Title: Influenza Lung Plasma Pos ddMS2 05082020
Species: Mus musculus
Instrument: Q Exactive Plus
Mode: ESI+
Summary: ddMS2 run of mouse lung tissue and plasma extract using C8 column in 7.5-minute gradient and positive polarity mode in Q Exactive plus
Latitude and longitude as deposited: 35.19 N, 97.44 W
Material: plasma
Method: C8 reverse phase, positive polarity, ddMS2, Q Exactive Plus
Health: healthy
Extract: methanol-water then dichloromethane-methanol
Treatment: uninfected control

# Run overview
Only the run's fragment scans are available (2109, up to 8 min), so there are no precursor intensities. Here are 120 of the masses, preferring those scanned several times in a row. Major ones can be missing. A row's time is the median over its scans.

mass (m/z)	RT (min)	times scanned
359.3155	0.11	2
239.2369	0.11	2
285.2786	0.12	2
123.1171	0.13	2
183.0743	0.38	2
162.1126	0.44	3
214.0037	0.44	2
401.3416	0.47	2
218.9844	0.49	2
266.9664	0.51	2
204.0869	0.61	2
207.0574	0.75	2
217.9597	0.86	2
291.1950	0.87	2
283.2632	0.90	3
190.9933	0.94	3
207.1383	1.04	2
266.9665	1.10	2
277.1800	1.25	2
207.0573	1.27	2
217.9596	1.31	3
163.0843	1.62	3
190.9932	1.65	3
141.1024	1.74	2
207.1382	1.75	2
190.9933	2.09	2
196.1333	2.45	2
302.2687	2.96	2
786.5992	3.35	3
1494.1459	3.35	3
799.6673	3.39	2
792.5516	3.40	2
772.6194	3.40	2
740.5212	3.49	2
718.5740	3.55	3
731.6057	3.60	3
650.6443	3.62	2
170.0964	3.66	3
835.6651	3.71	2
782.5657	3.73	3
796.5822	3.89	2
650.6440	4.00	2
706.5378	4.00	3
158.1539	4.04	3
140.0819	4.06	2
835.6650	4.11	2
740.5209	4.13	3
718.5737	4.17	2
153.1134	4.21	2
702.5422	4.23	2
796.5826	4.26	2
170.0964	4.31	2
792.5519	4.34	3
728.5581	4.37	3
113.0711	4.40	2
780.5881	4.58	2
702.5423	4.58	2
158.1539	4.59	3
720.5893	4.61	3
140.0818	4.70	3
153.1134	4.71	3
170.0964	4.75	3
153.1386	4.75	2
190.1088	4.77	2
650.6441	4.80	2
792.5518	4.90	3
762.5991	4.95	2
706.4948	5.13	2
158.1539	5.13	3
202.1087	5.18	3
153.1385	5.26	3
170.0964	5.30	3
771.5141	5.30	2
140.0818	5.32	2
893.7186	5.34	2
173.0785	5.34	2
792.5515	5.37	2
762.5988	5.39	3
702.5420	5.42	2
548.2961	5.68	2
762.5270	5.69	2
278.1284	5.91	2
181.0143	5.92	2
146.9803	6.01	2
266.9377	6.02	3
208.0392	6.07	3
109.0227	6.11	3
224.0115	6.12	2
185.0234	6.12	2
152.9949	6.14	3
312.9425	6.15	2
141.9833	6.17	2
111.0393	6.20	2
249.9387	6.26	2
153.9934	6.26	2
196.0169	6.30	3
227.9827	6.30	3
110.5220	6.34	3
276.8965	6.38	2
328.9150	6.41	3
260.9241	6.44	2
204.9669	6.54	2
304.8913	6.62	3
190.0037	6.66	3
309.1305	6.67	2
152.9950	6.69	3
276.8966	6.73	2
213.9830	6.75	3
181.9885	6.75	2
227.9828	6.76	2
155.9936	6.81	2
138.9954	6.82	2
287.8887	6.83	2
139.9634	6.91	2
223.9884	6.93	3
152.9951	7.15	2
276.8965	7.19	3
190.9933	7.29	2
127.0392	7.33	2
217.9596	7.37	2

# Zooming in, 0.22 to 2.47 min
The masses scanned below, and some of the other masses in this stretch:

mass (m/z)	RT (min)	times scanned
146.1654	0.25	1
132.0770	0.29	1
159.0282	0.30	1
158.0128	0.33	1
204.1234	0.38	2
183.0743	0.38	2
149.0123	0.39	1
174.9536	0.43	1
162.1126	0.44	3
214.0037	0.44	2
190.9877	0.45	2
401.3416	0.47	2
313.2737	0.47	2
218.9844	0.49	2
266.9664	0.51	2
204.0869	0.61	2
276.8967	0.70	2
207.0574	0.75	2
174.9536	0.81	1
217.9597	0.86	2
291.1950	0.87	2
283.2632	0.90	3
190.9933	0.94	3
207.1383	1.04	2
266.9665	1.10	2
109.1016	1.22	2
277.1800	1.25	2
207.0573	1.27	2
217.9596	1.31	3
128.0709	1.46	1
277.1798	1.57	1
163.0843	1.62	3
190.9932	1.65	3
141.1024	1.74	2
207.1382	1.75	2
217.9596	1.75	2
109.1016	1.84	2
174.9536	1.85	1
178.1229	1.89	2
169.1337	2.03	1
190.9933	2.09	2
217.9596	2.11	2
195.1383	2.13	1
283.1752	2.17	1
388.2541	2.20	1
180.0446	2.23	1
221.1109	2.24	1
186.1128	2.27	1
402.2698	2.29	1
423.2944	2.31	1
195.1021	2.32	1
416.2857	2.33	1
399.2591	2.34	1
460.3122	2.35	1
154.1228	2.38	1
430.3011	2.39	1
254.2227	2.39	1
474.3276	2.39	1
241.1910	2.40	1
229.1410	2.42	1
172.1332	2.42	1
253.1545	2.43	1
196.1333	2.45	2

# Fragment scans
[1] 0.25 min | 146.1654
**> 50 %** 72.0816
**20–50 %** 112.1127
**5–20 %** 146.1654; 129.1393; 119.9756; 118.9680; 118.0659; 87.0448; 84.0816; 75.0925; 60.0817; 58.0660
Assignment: Likely spermidine, NCCCCNCCCN (C7H19N3, [M+H]+).
Annotated peaks: 58.0660 C3H8N+ (loss of C4H12N2); 60.0817 C3H10N+ (loss of C4H10N2); 72.0816 C4H10N+ from *CCCCN; 75.0925 C3H11N2+ (loss of C4H9N); 129.1393 C7H17N2+ (loss of NH3); 146.1654 C7H20N3+ (precursor)
Structure candidates for C7H19N3 [M+H]+, most likely first: spermidine, NCCCCNCCCN (87%); not listed (13%)

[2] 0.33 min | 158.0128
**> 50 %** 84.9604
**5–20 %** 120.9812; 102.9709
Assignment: Likely inorganic or metal-containing ion.

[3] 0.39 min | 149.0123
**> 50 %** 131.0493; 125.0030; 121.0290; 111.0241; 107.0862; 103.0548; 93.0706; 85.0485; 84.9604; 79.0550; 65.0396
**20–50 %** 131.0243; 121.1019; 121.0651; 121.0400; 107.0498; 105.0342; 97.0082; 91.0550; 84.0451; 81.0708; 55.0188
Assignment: Small ions: 84.0451 C4H6NO+, 55.0188 C3H3O+. Possible markers: 84.0451 (glutamate or glutamine fragment).

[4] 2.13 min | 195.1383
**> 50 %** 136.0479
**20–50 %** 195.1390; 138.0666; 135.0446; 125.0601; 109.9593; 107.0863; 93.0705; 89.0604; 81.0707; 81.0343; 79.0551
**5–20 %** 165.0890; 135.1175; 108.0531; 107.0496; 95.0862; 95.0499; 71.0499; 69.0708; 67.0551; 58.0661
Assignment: Precursor loses C2H4O2 to 135.1175. Small ions: 138.0666 C6H8N3O+, 135.1175 C10H15+, 125.0601 C7H9O2+, 107.0863 C8H11+, 107.0496 C7H7O+, 95.0862 C7H11+, 95.0499 C6H7O+, 93.0705 C7H9+, 89.0604 C4H9O2+, 81.0707 C6H9+, 81.0343 C5H5O+, 79.0551 C6H7+, 71.0499 C4H7O+, 69.0708 C5H9+, 67.0551 C5H7+, 58.0661 C3H8N+. Possible markers: 89.0604 (polyethylene glycol unit).

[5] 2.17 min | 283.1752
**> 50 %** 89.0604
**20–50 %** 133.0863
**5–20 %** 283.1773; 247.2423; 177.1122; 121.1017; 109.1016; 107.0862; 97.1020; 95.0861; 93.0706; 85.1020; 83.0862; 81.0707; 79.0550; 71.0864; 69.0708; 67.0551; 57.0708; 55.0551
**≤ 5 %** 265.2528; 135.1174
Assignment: C12H26O7, seen as [M+H]+; assigned to Hexaethylene glycol, OCCOCCOCCOCCOCCOCCO. Likely class: Organooxygen compounds.
Annotated peaks: 55.0551 C4H7+; 57.0708 C4H9+; 67.0551 C5H7+; 69.0708 C5H9+; 71.0864 C5H11+; 79.0550 C6H7+; 81.0707 C6H9+; 83.0862 C6H11+; 85.1020 C6H13+; 89.0604 C4H9O2+ from *CCOCCO; 93.0706 C7H9+; 95.0861 C7H11+; 97.1020 C7H13+; 107.0862 C8H11+; 109.1016 C8H13+; 121.1017 C9H13+; 133.0863 C6H13O3+ from *CCOCCOCCO; 135.1174 C10H15+; 283.1773 C12H27O7+ (precursor)
Structure candidates for C12H26O7 [M+H]+, most likely first: Hexaethylene glycol, OCCOCCOCCOCCOCCOCCO (92%); not listed (8%)

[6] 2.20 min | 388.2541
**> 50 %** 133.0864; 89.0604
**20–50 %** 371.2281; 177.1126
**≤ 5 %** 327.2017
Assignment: C16H34O9, seen as [M+NH4]+; assigned to Octaethylene glycol, OCCOCCOCCOCCOCCOCCOCCOCCO. Likely class: Organooxygen compounds.
Annotated peaks: 89.0604 C4H9O2+ from *CCOCCO; 133.0864 C6H13O3+ from *CCOCCOCCO; 177.1126 C8H17O4+ from *CCOCCOCCOCCO
Structure candidates for C16H34O9 [M+NH4]+, most likely first: Octaethylene glycol, OCCOCCOCCOCCOCCOCCOCCOCCO (91%); not listed (9%)

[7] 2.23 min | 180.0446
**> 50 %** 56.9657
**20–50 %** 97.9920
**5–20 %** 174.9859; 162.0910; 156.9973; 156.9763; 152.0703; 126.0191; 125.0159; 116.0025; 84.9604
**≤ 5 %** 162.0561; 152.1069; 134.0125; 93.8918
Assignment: Likely calcium adduct ion: CaC6H10N3O+.

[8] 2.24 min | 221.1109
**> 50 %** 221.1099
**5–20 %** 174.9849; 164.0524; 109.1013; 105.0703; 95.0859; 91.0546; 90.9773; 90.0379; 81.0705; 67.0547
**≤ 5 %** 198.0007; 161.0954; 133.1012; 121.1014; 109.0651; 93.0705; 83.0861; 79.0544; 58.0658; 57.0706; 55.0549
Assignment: Small ions: 121.1014 C9H13+, 109.1013 C8H13+, 105.0703 C8H9+, 95.0859 C7H11+, 93.0705 C7H9+, 91.0546 C7H7+, 83.0861 C6H11+, 81.0705 C6H9+, 79.0544 C6H7+, 67.0547 C5H7+, 58.0658 C3H8N+, 57.0706 C4H9+, 55.0549 C4H7+. Possible markers: 91.0546 (benzyl or tropylium).

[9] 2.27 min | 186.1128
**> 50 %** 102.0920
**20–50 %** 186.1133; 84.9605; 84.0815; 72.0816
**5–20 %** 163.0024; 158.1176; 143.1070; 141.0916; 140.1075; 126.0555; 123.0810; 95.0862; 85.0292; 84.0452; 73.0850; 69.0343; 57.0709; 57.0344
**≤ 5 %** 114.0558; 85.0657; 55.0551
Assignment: Best ion formula, uncertain: C9H16NO3+.
Annotated peaks: 55.0551 C4H7+; 57.0344 C3H5O+; 57.0709 C4H9+; 69.0343 C4H5O+; 72.0816 C4H10N+; 84.0452 C4H6NO+; 84.0815 C5H10N+; 85.0292 C4H5O2+; 85.0657 C5H9O+; 95.0862 C7H11+ (loss of C2H5NO3); 102.0920 C5H12NO+ (loss of C4H4O2); 114.0558 C5H8NO2+ (loss of C4H8O); 123.0810 C8H11O+ (loss of CH5NO2); 126.0555 C6H8NO2+ (loss of C3H8O); 140.1075 C8H14NO+ (loss of CH2O2); 141.0916 C8H13O2+ (loss of CH3NO); 143.1070 C8H15O2+ (loss of HNCO); 158.1176 C8H16NO2+ (loss of CO); 186.1133 C9H16NO3+ (precursor)

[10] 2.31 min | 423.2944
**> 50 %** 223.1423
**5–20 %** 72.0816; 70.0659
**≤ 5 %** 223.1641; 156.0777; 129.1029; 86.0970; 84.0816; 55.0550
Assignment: Best ion formula, uncertain: C20H40N4NaO4+.
Annotated peaks: 55.0550 C4H7+; 70.0659 C4H8N+; 72.0816 C4H10N+; 84.0816 C5H10N+; 86.0970 C5H12N+; 129.1029 C6H13N2O+; 156.0777 C6H10N3O2+

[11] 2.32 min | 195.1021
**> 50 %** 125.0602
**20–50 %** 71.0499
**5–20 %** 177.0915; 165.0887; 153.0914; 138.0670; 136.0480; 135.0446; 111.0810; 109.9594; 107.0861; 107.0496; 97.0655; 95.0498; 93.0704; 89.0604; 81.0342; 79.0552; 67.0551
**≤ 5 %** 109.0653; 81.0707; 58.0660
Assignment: Ion formula C11H15O3+; adduct and structure open.
Annotated peaks: 67.0551 C5H7+; 71.0499 C4H7O+; 79.0552 C6H7+; 81.0342 C5H5O+; 81.0707 C6H9+; 93.0704 C7H9+; 95.0498 C6H7O+; 97.0655 C6H9O+ (loss of C5H6O2); 107.0496 C7H7O+ (loss of C4H8O2); 107.0861 C8H11+ (loss of C3H4O3); 109.0653 C7H9O+ (loss of C4H6O2); 111.0810 C7H11O+ (loss of C4H4O2); 125.0602 C7H9O2+ (loss of C4H6O); 135.0446 C8H7O2+ (loss of C3H8O); 153.0914 C9H13O2+ (loss of C2H2O); 177.0915 C11H13O2+ (loss of H2O)

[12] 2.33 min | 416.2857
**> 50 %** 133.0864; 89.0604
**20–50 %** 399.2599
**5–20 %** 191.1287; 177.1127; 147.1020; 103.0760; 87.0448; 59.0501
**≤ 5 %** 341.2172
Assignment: Ion C18H42NO9+, likely [M+NH4]+ of C18H38O9; structure open. Likely class: Organooxygen compounds.
Annotated peaks: 59.0501 C3H7O+; 87.0448 C4H7O2+; 89.0604 C4H9O2+; 103.0760 C5H11O2+; 133.0864 C6H13O3+; 147.1020 C7H15O3+; 177.1127 C8H17O4+; 191.1287 C9H19O4+; 399.2599 C18H39O9+ (loss of NH3)
Structure candidates for C18H38O9 [M+NH4]+, most likely first: CC(O)COC(C)COCCOCCOCCOCCOCCOCCO (in silico) (13%); COCCOCCOCCOCCOCCOCCOCCOCCCO (5%); COCCOCCOCCOCCOCCOCCOCCOCCOC (5%); CC(CO)OCC(C)OCCOCCOCCOCCOCCOCCO (in silico) (3%); not listed (74%)

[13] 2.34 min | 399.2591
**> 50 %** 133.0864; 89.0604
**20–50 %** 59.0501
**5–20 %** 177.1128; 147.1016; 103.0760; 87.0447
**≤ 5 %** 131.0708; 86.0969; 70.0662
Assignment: Elutes with scan 12, and the two masses fit one molecule, C18H38O9, as [M+NH4]+ there and [M+H]+ here. That would make the ion C18H39O9+.
Annotated peaks: 59.0501 C3H7O+; 87.0447 C4H7O2+; 89.0604 C4H9O2+; 103.0760 C5H11O2+; 131.0708 C6H11O3+; 133.0864 C6H13O3+; 147.1016 C7H15O3+; 177.1128 C8H17O4+

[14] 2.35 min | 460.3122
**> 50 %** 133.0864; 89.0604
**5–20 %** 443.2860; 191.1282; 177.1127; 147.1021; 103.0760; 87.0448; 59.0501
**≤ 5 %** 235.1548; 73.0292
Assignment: Ion C20H46NO10+, likely [M+NH4]+ of C20H42O10; structure open. Likely class: Organooxygen compounds.
Annotated peaks: 59.0501 C3H7O+; 73.0292 C3H5O2+; 87.0448 C4H7O2+; 89.0604 C4H9O2+; 103.0760 C5H11O2+; 133.0864 C6H13O3+; 147.1021 C7H15O3+; 177.1127 C8H17O4+; 191.1282 C9H19O4+; 235.1548 C11H23O5+; 443.2860 C20H43O10+ (loss of NH3)
Structure candidates for C20H42O10 [M+NH4]+, most likely first: CC(O)COC(C)COCCOCCOCCOCCOCCOCCOCCO (in silico) (9%); CC(CO)OCC(C)OCCOCCOCCOCCOCCOCCOCCO (in silico) (6%); not listed (85%)

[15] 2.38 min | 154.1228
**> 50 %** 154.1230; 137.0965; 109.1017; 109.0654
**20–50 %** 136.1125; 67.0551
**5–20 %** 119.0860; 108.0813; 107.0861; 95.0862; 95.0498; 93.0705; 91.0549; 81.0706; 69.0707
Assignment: Ion formula C9H16NO+; adduct and structure open.
Annotated peaks: 67.0551 C5H7+ (loss of C4H9NO); 69.0707 C5H9+ (loss of C4H7NO); 81.0706 C6H9+ (loss of C3H7NO); 91.0549 C7H7+; 93.0705 C7H9+ (loss of C2H7NO); 95.0498 C6H7O+ (loss of C3H9N); 95.0862 C7H11+ (loss of C2H5NO); 107.0861 C8H11+ (loss of CH5NO); 108.0813 C7H10N+ (loss of C2H6O); 109.0654 C7H9O+ (loss of C2H7N); 109.1017 C8H13+ (loss of CH3NO); 119.0860 C9H11+ (loss of H2O + NH3); 136.1125 C9H14N+ (loss of H2O); 137.0965 C9H13O+ (loss of NH3); 154.1230 C9H16NO+ (precursor)

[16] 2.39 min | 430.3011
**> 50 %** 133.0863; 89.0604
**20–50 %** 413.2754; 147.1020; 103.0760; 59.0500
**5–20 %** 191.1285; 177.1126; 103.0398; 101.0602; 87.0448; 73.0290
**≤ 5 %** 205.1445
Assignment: Ion C19H44NO9+, likely [M+NH4]+ of C19H40O9; structure open.
Annotated peaks: 59.0500 C3H7O+; 73.0290 C3H5O2+; 87.0448 C4H7O2+; 89.0604 C4H9O2+; 101.0602 C5H9O2+; 103.0398 C4H7O3+; 103.0760 C5H11O2+; 133.0863 C6H13O3+; 147.1020 C7H15O3+; 177.1126 C8H17O4+; 191.1285 C9H19O4+; 205.1445 C10H21O4+; 413.2754 C19H41O9+ (loss of NH3)

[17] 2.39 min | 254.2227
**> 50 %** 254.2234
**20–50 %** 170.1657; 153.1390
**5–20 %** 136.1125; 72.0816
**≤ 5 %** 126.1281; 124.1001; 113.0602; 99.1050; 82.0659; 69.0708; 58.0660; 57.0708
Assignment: Formula C14H27N3O ([M+H]+), rings plus double bonds: 3. No structure assigned.
Annotated peaks: 57.0708 C4H9+; 58.0660 C3H8N+; 69.0708 C5H9+; 72.0816 C4H10N+; 82.0659 C5H8N+; 126.1281 C8H16N+; 136.1125 C9H14N+; 153.1390 C9H17N2+; 170.1657 C9H20N3+ (loss of C5H8O); 254.2234 C14H28N3O+ (precursor)

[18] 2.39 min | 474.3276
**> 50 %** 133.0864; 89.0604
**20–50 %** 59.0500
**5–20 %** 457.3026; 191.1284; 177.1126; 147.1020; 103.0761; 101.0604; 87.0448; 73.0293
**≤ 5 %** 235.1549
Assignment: Ion C21H48NO10+, likely [M+NH4]+ of C21H44O10; structure open. Likely class: Organooxygen compounds.
Annotated peaks: 59.0500 C3H7O+; 73.0293 C3H5O2+; 87.0448 C4H7O2+; 89.0604 C4H9O2+; 101.0604 C5H9O2+; 103.0761 C5H11O2+; 133.0864 C6H13O3+; 147.1020 C7H15O3+; 177.1126 C8H17O4+; 191.1284 C9H19O4+; 235.1549 C11H23O5+; 457.3026 C21H45O10+ (loss of NH3)
Structure candidates for C21H44O10 [M+NH4]+, most likely first: CCOCCOCCOCCOCCOCCOCCOCCOCCOCCOC (12%); not listed (88%)

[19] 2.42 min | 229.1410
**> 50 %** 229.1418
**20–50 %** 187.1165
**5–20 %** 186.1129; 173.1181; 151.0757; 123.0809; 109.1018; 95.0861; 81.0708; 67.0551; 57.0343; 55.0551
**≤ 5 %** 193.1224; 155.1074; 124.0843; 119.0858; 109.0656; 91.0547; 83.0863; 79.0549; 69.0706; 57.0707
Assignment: Ion formula C10H22NaO4+; adduct and structure open. This ion alone may not settle the call.
Annotated peaks: 55.0551 C4H7+; 57.0343 C3H5O+; 57.0707 C4H9+; 67.0551 C5H7+; 69.0706 C5H9+; 79.0549 C6H7+; 81.0708 C6H9+; 83.0863 C6H11+; 91.0547 C7H7+; 95.0861 C7H11+; 109.0656 C7H9O+; 109.1018 C8H13+; 119.0858 C9H11+; 123.0809 C8H11O+; 155.1074 C9H15O2+; 173.1181 C9H17O3+; 229.1418 C10H22NaO4+ (precursor)

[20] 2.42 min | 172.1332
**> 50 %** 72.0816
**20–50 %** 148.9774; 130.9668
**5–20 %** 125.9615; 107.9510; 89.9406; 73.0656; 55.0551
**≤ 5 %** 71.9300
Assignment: Best ion formula, uncertain: C9H18NO2+.
Annotated peaks: 55.0551 C4H7+; 72.0816 C4H10N+; 73.0656 C4H9O+ (loss of C5H9NO)

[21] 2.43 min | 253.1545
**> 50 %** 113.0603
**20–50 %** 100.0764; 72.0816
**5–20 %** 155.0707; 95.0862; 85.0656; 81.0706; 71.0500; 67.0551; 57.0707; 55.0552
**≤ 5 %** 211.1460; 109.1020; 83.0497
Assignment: Best ion formula, uncertain: C13H21N2O3+.
Annotated peaks: 55.0552 C4H7+; 57.0707 C4H9+; 67.0551 C5H7+; 71.0500 C4H7O+; 72.0816 C4H10N+; 81.0706 C6H9+; 83.0497 C5H7O+; 85.0656 C5H9O+; 95.0862 C7H11+; 100.0764 C5H10NO+; 109.1020 C8H13+; 113.0603 C6H9O2+; 155.0707 C8H11O3+ (loss of C5H10N2); 211.1460 C11H19N2O2+ (loss of C2H2O)

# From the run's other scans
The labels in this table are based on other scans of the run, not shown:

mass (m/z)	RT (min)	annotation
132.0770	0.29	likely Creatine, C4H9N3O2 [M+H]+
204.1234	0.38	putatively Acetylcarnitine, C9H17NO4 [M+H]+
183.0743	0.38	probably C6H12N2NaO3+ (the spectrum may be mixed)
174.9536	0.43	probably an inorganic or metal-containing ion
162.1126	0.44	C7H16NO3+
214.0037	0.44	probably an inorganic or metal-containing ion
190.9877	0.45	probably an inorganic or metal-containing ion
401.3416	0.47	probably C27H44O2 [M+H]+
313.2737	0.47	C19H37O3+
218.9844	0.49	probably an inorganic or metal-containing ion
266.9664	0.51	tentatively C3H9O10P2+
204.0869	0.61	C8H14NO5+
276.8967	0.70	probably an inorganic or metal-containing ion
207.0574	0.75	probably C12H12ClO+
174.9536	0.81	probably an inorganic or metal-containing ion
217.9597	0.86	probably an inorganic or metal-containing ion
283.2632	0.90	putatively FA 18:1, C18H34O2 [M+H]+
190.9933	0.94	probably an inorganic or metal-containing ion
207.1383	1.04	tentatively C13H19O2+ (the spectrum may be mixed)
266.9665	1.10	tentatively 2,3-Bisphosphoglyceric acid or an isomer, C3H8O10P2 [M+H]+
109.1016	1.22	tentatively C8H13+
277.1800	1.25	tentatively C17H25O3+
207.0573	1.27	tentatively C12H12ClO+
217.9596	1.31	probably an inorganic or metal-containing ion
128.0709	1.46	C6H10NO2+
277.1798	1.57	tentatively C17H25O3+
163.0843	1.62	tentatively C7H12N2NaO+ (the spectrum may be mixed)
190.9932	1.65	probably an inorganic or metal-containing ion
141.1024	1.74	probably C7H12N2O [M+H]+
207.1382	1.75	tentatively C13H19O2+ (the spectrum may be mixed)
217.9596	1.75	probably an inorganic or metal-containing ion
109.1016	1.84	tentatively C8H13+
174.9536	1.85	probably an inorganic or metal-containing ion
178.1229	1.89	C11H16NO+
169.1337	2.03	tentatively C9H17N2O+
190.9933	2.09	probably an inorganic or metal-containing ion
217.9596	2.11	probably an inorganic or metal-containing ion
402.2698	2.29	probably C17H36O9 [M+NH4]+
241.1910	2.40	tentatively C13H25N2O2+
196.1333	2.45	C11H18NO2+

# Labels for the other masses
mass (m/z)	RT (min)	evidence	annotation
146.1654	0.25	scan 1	likely spermidine, C7H19N3 [M+H]+
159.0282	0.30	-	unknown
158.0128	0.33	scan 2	probably an inorganic or metal-containing ion
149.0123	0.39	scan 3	unknown
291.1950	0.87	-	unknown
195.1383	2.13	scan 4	unknown
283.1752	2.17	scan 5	Hexaethylene glycol, C12H26O7 [M+H]+, usually a lab contaminant
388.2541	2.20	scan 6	Octaethylene glycol, C16H34O9 [M+NH4]+, usually a lab contaminant
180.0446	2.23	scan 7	probably a calcium adduct ion
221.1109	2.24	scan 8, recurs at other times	unknown (perhaps background, or a peak's tail)
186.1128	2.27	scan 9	tentatively C9H16NO3+
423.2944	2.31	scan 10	tentatively C20H40N4NaO4+
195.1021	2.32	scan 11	C11H15O3+
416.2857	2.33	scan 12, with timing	probably [M+NH4]+ of the molecule that gives 399.2591 (C18H38O9)
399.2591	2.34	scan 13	probably C18H38O9 [M+H]+
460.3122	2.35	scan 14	probably C20H42O10 [M+NH4]+
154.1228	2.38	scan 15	C9H16NO+
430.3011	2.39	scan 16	probably C19H40O9 [M+NH4]+
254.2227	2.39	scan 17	probably C14H27N3O [M+H]+
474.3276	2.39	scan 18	probably C21H44O10 [M+NH4]+
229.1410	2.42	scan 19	probably C10H22NaO4+
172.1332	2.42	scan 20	tentatively C9H18NO2+
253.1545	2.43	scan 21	tentatively C13H21N2O3+

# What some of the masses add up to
- At 2.34 min, 2 masses probably come from one molecule, C18H38O9: 399.2591 [M+H]+ and 416.2857 [M+NH4]+.